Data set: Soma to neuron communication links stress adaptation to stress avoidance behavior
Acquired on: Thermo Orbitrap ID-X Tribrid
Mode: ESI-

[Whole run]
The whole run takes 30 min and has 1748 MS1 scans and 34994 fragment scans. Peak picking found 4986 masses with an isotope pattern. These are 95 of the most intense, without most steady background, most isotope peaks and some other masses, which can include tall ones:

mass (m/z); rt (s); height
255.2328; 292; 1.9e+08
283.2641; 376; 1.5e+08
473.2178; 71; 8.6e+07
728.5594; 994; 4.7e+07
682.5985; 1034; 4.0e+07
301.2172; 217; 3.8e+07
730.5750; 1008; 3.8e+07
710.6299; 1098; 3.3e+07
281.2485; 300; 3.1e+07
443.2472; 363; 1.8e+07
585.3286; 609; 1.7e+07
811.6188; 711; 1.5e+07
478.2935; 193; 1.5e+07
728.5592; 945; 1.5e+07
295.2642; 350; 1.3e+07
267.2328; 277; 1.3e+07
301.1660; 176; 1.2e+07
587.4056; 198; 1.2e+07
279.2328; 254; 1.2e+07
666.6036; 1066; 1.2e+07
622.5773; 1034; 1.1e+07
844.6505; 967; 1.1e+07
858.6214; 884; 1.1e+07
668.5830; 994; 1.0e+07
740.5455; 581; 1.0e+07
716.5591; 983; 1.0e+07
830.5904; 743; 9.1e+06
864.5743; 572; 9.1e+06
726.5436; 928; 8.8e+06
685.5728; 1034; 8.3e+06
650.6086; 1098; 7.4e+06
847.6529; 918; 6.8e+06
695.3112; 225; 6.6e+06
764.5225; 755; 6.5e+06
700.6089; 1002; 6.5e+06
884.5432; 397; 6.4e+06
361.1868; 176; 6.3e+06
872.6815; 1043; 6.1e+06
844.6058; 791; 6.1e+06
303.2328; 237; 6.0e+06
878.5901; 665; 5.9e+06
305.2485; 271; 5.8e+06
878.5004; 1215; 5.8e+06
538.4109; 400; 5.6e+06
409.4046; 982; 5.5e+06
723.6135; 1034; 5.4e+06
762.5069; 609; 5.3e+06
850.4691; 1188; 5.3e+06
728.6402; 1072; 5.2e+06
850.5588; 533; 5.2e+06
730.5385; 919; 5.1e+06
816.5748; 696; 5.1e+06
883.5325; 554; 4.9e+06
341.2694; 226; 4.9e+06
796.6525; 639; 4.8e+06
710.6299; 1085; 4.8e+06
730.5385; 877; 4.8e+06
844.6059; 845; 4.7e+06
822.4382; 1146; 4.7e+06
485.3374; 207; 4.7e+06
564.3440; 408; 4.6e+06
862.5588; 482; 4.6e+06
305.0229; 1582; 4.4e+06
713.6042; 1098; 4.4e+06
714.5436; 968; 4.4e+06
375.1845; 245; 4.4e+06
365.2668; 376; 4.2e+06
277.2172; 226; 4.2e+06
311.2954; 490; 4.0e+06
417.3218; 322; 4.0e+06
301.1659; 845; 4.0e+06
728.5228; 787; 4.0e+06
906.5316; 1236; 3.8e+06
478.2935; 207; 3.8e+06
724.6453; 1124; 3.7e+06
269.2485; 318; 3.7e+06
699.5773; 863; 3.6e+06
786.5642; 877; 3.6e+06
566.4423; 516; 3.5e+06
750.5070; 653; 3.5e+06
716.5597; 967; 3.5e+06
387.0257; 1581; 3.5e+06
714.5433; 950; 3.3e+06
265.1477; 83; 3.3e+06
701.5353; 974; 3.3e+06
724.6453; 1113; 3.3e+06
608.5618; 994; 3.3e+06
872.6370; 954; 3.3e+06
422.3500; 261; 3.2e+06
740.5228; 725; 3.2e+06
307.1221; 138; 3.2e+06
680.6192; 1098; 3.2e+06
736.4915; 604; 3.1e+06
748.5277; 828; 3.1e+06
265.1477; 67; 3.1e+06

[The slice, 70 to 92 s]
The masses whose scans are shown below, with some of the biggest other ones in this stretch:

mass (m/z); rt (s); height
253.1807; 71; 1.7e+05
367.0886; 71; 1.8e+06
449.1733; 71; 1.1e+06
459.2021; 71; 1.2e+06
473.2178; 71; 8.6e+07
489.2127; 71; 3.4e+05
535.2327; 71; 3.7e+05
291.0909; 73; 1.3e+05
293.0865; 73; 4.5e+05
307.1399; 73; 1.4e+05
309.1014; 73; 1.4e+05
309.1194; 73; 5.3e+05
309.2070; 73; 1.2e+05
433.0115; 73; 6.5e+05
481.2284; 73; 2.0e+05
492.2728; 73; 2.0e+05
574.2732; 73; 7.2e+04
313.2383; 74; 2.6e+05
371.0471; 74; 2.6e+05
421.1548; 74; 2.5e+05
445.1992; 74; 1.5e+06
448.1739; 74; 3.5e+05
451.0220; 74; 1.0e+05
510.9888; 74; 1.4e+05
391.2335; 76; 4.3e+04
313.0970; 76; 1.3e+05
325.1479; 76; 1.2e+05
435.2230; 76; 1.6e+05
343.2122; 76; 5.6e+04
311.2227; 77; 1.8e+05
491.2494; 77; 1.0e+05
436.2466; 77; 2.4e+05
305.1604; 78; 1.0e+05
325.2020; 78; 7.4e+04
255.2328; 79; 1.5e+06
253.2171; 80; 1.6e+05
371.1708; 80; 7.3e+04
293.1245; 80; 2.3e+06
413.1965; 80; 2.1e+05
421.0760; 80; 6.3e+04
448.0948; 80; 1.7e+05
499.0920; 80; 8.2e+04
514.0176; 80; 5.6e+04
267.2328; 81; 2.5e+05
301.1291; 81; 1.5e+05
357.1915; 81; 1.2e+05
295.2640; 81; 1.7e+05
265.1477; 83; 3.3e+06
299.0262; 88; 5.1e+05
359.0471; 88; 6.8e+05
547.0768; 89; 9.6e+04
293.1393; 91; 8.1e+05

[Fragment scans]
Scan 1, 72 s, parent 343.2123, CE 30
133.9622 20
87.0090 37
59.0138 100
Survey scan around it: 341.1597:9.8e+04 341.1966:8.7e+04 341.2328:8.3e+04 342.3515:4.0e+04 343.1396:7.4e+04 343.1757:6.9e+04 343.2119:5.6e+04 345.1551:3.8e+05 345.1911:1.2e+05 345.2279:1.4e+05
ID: The ion is C18H31O6-. Confidence 0.92.
Peaks:
  59.0138 = C2H3O2-
  87.0090 = C3H3O3-

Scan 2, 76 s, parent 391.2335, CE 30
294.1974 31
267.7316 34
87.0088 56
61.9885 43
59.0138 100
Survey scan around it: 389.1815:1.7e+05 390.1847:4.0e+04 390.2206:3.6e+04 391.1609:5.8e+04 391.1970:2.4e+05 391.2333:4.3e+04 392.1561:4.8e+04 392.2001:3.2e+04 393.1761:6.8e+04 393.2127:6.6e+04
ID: Best ion formula, uncertain: C19H35O8-. Confidence 0.51. The spectrum may be mixed.
Peaks:
  59.0138 = C2H3O2-
  87.0088 = C3H3O3-

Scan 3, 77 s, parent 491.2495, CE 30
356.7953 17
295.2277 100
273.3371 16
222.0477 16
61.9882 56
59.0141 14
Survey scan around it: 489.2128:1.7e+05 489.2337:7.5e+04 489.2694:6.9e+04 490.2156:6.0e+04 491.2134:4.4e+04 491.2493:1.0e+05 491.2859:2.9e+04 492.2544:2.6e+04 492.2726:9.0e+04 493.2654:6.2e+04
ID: Best ion formula, uncertain: C23H39O11-. This ion alone may not settle the call. Confidence 0.65.
Peaks:
  59.0141 = C2H3O2-
  295.2277 = C18H31O3- (C5H8O8 lost)

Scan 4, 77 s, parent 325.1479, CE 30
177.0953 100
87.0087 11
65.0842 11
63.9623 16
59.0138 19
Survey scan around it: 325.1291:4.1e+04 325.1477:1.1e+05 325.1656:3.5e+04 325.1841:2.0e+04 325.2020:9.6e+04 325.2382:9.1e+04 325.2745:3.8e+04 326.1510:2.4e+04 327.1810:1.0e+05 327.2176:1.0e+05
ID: Ranked ion formulas (unconfirmed): C17H25O4S-, score 0.36. The spectrum may be mixed.

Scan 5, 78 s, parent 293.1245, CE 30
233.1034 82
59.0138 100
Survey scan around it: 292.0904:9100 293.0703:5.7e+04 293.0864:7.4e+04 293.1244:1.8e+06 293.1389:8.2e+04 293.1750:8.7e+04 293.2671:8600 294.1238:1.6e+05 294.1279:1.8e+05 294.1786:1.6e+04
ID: Best ion formula, uncertain: C12H21O8-. This ion alone may not settle the call. Confidence 0.78.
Peaks:
  59.0138 = C2H3O2-
  233.1034 = C10H17O6- (C2H4O2 lost)

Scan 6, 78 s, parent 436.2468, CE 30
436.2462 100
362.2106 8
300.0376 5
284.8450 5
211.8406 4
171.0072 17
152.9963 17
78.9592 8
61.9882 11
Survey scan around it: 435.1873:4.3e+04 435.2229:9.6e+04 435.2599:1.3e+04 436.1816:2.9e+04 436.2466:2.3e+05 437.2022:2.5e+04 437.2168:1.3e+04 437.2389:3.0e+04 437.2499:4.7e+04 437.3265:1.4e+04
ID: Best ion formula, uncertain: C20H39NO7P-. Confidence 0.73. Class: Glycerophospholipids.
Peaks:
  78.9592 = O3P-
  152.9963 = C3H6O5P-
  171.0072 = C3H8O6P-
  362.2106 = C17H33NO5P- (C3H6O2 lost)
  436.2462 = C20H39NO7P- (precursor)

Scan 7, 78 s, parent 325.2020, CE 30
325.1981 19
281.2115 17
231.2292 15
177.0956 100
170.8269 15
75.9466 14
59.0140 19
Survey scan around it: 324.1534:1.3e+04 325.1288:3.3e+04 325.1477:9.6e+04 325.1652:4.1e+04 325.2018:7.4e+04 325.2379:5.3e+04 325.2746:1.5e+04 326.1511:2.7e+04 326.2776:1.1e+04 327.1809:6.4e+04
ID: Best ion formula, uncertain: C18H29O5-. This ion alone may not settle the call. Much of the strong signal is not assigned to this ion. The spectrum may be mixed.

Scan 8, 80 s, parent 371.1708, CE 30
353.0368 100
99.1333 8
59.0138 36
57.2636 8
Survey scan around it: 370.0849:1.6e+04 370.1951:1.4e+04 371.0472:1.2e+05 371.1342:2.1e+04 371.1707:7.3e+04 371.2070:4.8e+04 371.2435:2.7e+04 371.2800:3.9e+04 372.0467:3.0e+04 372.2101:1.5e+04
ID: Best ion formula, uncertain: C18H27O8-. This scan alone may not settle the call. Much of the strong signal is not assigned to this ion. The spectrum may be mixed.

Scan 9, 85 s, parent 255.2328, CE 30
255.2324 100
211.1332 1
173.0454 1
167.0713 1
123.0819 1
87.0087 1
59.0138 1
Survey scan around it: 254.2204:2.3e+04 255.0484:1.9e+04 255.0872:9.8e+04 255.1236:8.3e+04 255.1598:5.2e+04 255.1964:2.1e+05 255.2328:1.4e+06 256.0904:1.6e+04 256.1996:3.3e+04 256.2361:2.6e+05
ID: Likely formula C16H32O2 ([M-H]-, ion C16H31O2-).

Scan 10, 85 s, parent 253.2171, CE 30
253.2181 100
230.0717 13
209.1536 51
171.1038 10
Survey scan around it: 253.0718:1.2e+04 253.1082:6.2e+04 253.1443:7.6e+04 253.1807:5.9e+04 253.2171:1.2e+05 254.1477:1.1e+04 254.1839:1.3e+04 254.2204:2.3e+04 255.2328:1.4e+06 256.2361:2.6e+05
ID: Likely formula C16H30O2 ([M-H]-, ion C16H29O2-). The spectrum may be mixed.

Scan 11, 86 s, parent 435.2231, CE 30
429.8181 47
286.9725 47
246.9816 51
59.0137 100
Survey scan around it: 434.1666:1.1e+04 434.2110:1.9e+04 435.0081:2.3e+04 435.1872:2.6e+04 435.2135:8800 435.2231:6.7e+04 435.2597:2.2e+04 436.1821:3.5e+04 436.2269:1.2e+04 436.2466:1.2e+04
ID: Best ion formula, uncertain: C20H35O10-. This scan alone may not settle the call. Much of the strong signal is not assigned to this ion. The spectrum may be mixed.

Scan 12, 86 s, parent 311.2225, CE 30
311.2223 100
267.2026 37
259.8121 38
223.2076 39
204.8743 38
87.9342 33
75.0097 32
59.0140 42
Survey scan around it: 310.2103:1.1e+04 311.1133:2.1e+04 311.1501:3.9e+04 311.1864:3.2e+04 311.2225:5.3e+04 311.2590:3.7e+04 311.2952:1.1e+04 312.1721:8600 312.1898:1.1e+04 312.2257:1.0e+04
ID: Best ion formula, uncertain: C18H31O4-. The spectrum may be mixed.

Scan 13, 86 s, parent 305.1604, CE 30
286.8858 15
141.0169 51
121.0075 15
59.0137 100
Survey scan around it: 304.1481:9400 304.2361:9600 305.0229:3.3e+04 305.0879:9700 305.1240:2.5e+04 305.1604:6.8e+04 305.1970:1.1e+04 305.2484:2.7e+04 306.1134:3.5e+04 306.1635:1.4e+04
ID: Best ion formula, uncertain: C14H25O7-. This scan alone may not settle the call. Confidence 0.83. The spectrum may be mixed.
Peaks:
  59.0137 = C2H3O2-

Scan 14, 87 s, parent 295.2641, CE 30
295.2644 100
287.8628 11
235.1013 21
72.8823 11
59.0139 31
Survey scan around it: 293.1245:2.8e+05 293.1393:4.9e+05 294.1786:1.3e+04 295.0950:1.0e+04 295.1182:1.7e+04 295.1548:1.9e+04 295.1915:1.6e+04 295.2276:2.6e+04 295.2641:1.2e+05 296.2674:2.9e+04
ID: Best ion formula, uncertain: C19H35O2-. This scan alone may not settle the call.

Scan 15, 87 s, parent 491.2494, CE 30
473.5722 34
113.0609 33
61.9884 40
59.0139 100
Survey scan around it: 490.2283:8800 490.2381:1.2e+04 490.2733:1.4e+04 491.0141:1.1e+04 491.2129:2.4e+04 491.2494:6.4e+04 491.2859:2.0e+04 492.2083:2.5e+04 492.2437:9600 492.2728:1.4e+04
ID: Best ion formula, uncertain: C23H39O11-. This scan alone may not settle the call. Confidence 0.71.
Peaks:
  59.0139 = C2H3O2-
  113.0609 = C6H9O2-

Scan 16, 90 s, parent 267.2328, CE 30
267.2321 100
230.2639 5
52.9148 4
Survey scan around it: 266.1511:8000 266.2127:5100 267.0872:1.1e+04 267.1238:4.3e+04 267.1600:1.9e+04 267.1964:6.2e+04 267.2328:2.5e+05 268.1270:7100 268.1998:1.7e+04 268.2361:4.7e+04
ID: The ion is C17H31O2-. This scan alone may not settle the call.

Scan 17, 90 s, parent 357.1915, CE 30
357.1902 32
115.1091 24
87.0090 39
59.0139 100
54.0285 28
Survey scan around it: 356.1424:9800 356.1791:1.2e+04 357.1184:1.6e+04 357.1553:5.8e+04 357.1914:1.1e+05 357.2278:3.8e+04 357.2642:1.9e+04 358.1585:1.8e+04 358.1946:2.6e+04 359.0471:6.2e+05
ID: The ion is C18H29O7-. Confidence 0.91.
Peaks:
  59.0139 = C2H3O2-
  87.0090 = C3H3O3-
  357.1902 = C18H29O7- (precursor)

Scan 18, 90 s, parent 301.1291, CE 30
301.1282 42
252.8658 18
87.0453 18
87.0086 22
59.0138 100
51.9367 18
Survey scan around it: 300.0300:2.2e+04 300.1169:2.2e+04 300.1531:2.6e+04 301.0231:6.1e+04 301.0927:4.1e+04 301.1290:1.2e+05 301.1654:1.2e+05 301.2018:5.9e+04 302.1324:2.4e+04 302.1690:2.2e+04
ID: The ion is C14H21O7-. This scan alone may not settle the call. Confidence 0.96. The spectrum may be mixed.
Peaks:
  59.0138 = C2H3O2-
  87.0086 = C3H3O3-
  87.0453 = C4H7O2-
  301.1282 = C14H21O7- (precursor)

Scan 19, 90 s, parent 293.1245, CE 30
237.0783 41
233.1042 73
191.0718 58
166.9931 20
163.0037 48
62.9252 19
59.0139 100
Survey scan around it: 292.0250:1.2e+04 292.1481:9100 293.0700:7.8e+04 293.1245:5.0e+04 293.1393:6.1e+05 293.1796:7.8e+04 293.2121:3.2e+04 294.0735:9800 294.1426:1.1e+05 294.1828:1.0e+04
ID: Best ion formula, uncertain: C12H21O8-. This ion alone may not settle the call. The spectrum may be mixed.

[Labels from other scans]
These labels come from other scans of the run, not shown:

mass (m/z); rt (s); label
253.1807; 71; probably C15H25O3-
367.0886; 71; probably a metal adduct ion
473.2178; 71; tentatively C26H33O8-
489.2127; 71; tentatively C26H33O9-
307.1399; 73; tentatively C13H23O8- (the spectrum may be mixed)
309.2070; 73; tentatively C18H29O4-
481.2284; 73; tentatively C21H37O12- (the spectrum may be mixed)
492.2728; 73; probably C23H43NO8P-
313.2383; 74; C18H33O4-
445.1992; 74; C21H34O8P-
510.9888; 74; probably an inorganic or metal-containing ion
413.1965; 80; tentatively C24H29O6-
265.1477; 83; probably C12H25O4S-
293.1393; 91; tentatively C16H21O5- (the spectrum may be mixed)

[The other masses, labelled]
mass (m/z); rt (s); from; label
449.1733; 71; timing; probably [M+Cl]- of the molecule that gives 473.2178 (tentatively C24H30O6)
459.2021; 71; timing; probably [M+HCOO]- of the molecule that gives 473.2178 (tentatively C24H30O6)
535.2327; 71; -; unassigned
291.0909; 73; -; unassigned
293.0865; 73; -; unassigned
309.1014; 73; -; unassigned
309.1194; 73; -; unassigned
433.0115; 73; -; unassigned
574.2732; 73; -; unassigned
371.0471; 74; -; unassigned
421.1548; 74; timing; probably [M+Cl]- of the molecule that gives 445.1992 (C19H31O6P)
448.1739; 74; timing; probably [M+NO3]- of the molecule that gives 445.1992 (C19H31O6P)
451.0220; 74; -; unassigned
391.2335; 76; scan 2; tentatively C19H35O8- (the spectrum may be mixed)
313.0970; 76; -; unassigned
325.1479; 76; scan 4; unassigned
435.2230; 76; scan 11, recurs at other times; tentatively C20H35O10- (the spectrum may be mixed) (perhaps background, or a peak's tail)
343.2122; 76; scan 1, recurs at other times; C18H31O6- (perhaps background, or a peak's tail)
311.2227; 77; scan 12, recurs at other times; tentatively C18H31O4- (the spectrum may be mixed) (perhaps background, or a peak's tail)
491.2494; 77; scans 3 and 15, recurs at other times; tentatively C23H39O11- (perhaps background, or a peak's tail)
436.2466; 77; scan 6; tentatively C20H39NO7P-
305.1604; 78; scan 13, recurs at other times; tentatively C14H25O7- (the spectrum may be mixed) (perhaps background, or a peak's tail)
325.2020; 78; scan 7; tentatively C18H29O5- (the spectrum may be mixed)
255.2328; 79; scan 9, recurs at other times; probably C16H32O2 [M-H]- (perhaps background, or a peak's tail)
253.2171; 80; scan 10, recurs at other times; probably C16H30O2 [M-H]- (the spectrum may be mixed) (perhaps background, or a peak's tail)
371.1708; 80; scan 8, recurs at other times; tentatively C18H27O8- (the spectrum may be mixed) (perhaps background, or a peak's tail)
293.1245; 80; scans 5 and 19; tentatively C12H21O8-
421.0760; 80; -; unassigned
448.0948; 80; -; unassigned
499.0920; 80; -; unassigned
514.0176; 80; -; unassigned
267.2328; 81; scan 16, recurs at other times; probably C17H31O2- (perhaps background, or a peak's tail)
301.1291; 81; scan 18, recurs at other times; probably C14H21O7- (the spectrum may be mixed) (perhaps background, or a peak's tail)
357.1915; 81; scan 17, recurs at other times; C18H29O7- (perhaps background, or a peak's tail)
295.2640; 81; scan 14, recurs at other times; tentatively C19H35O2- (perhaps background, or a peak's tail)
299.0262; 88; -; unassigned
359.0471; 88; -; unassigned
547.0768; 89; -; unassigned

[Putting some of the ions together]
- At 71 s, 3 masses probably come from one molecule, C24H30O6: 473.2178 [M+CH3COO]-, 459.2021 [M+HCOO]- and 449.1733 [M+Cl]-.
- At 74 s, 3 masses probably come from one molecule, C19H31O6P: 445.1992 [M+CH3COO]-, 421.1548 [M+Cl]- and 448.1739 [M+NO3]-.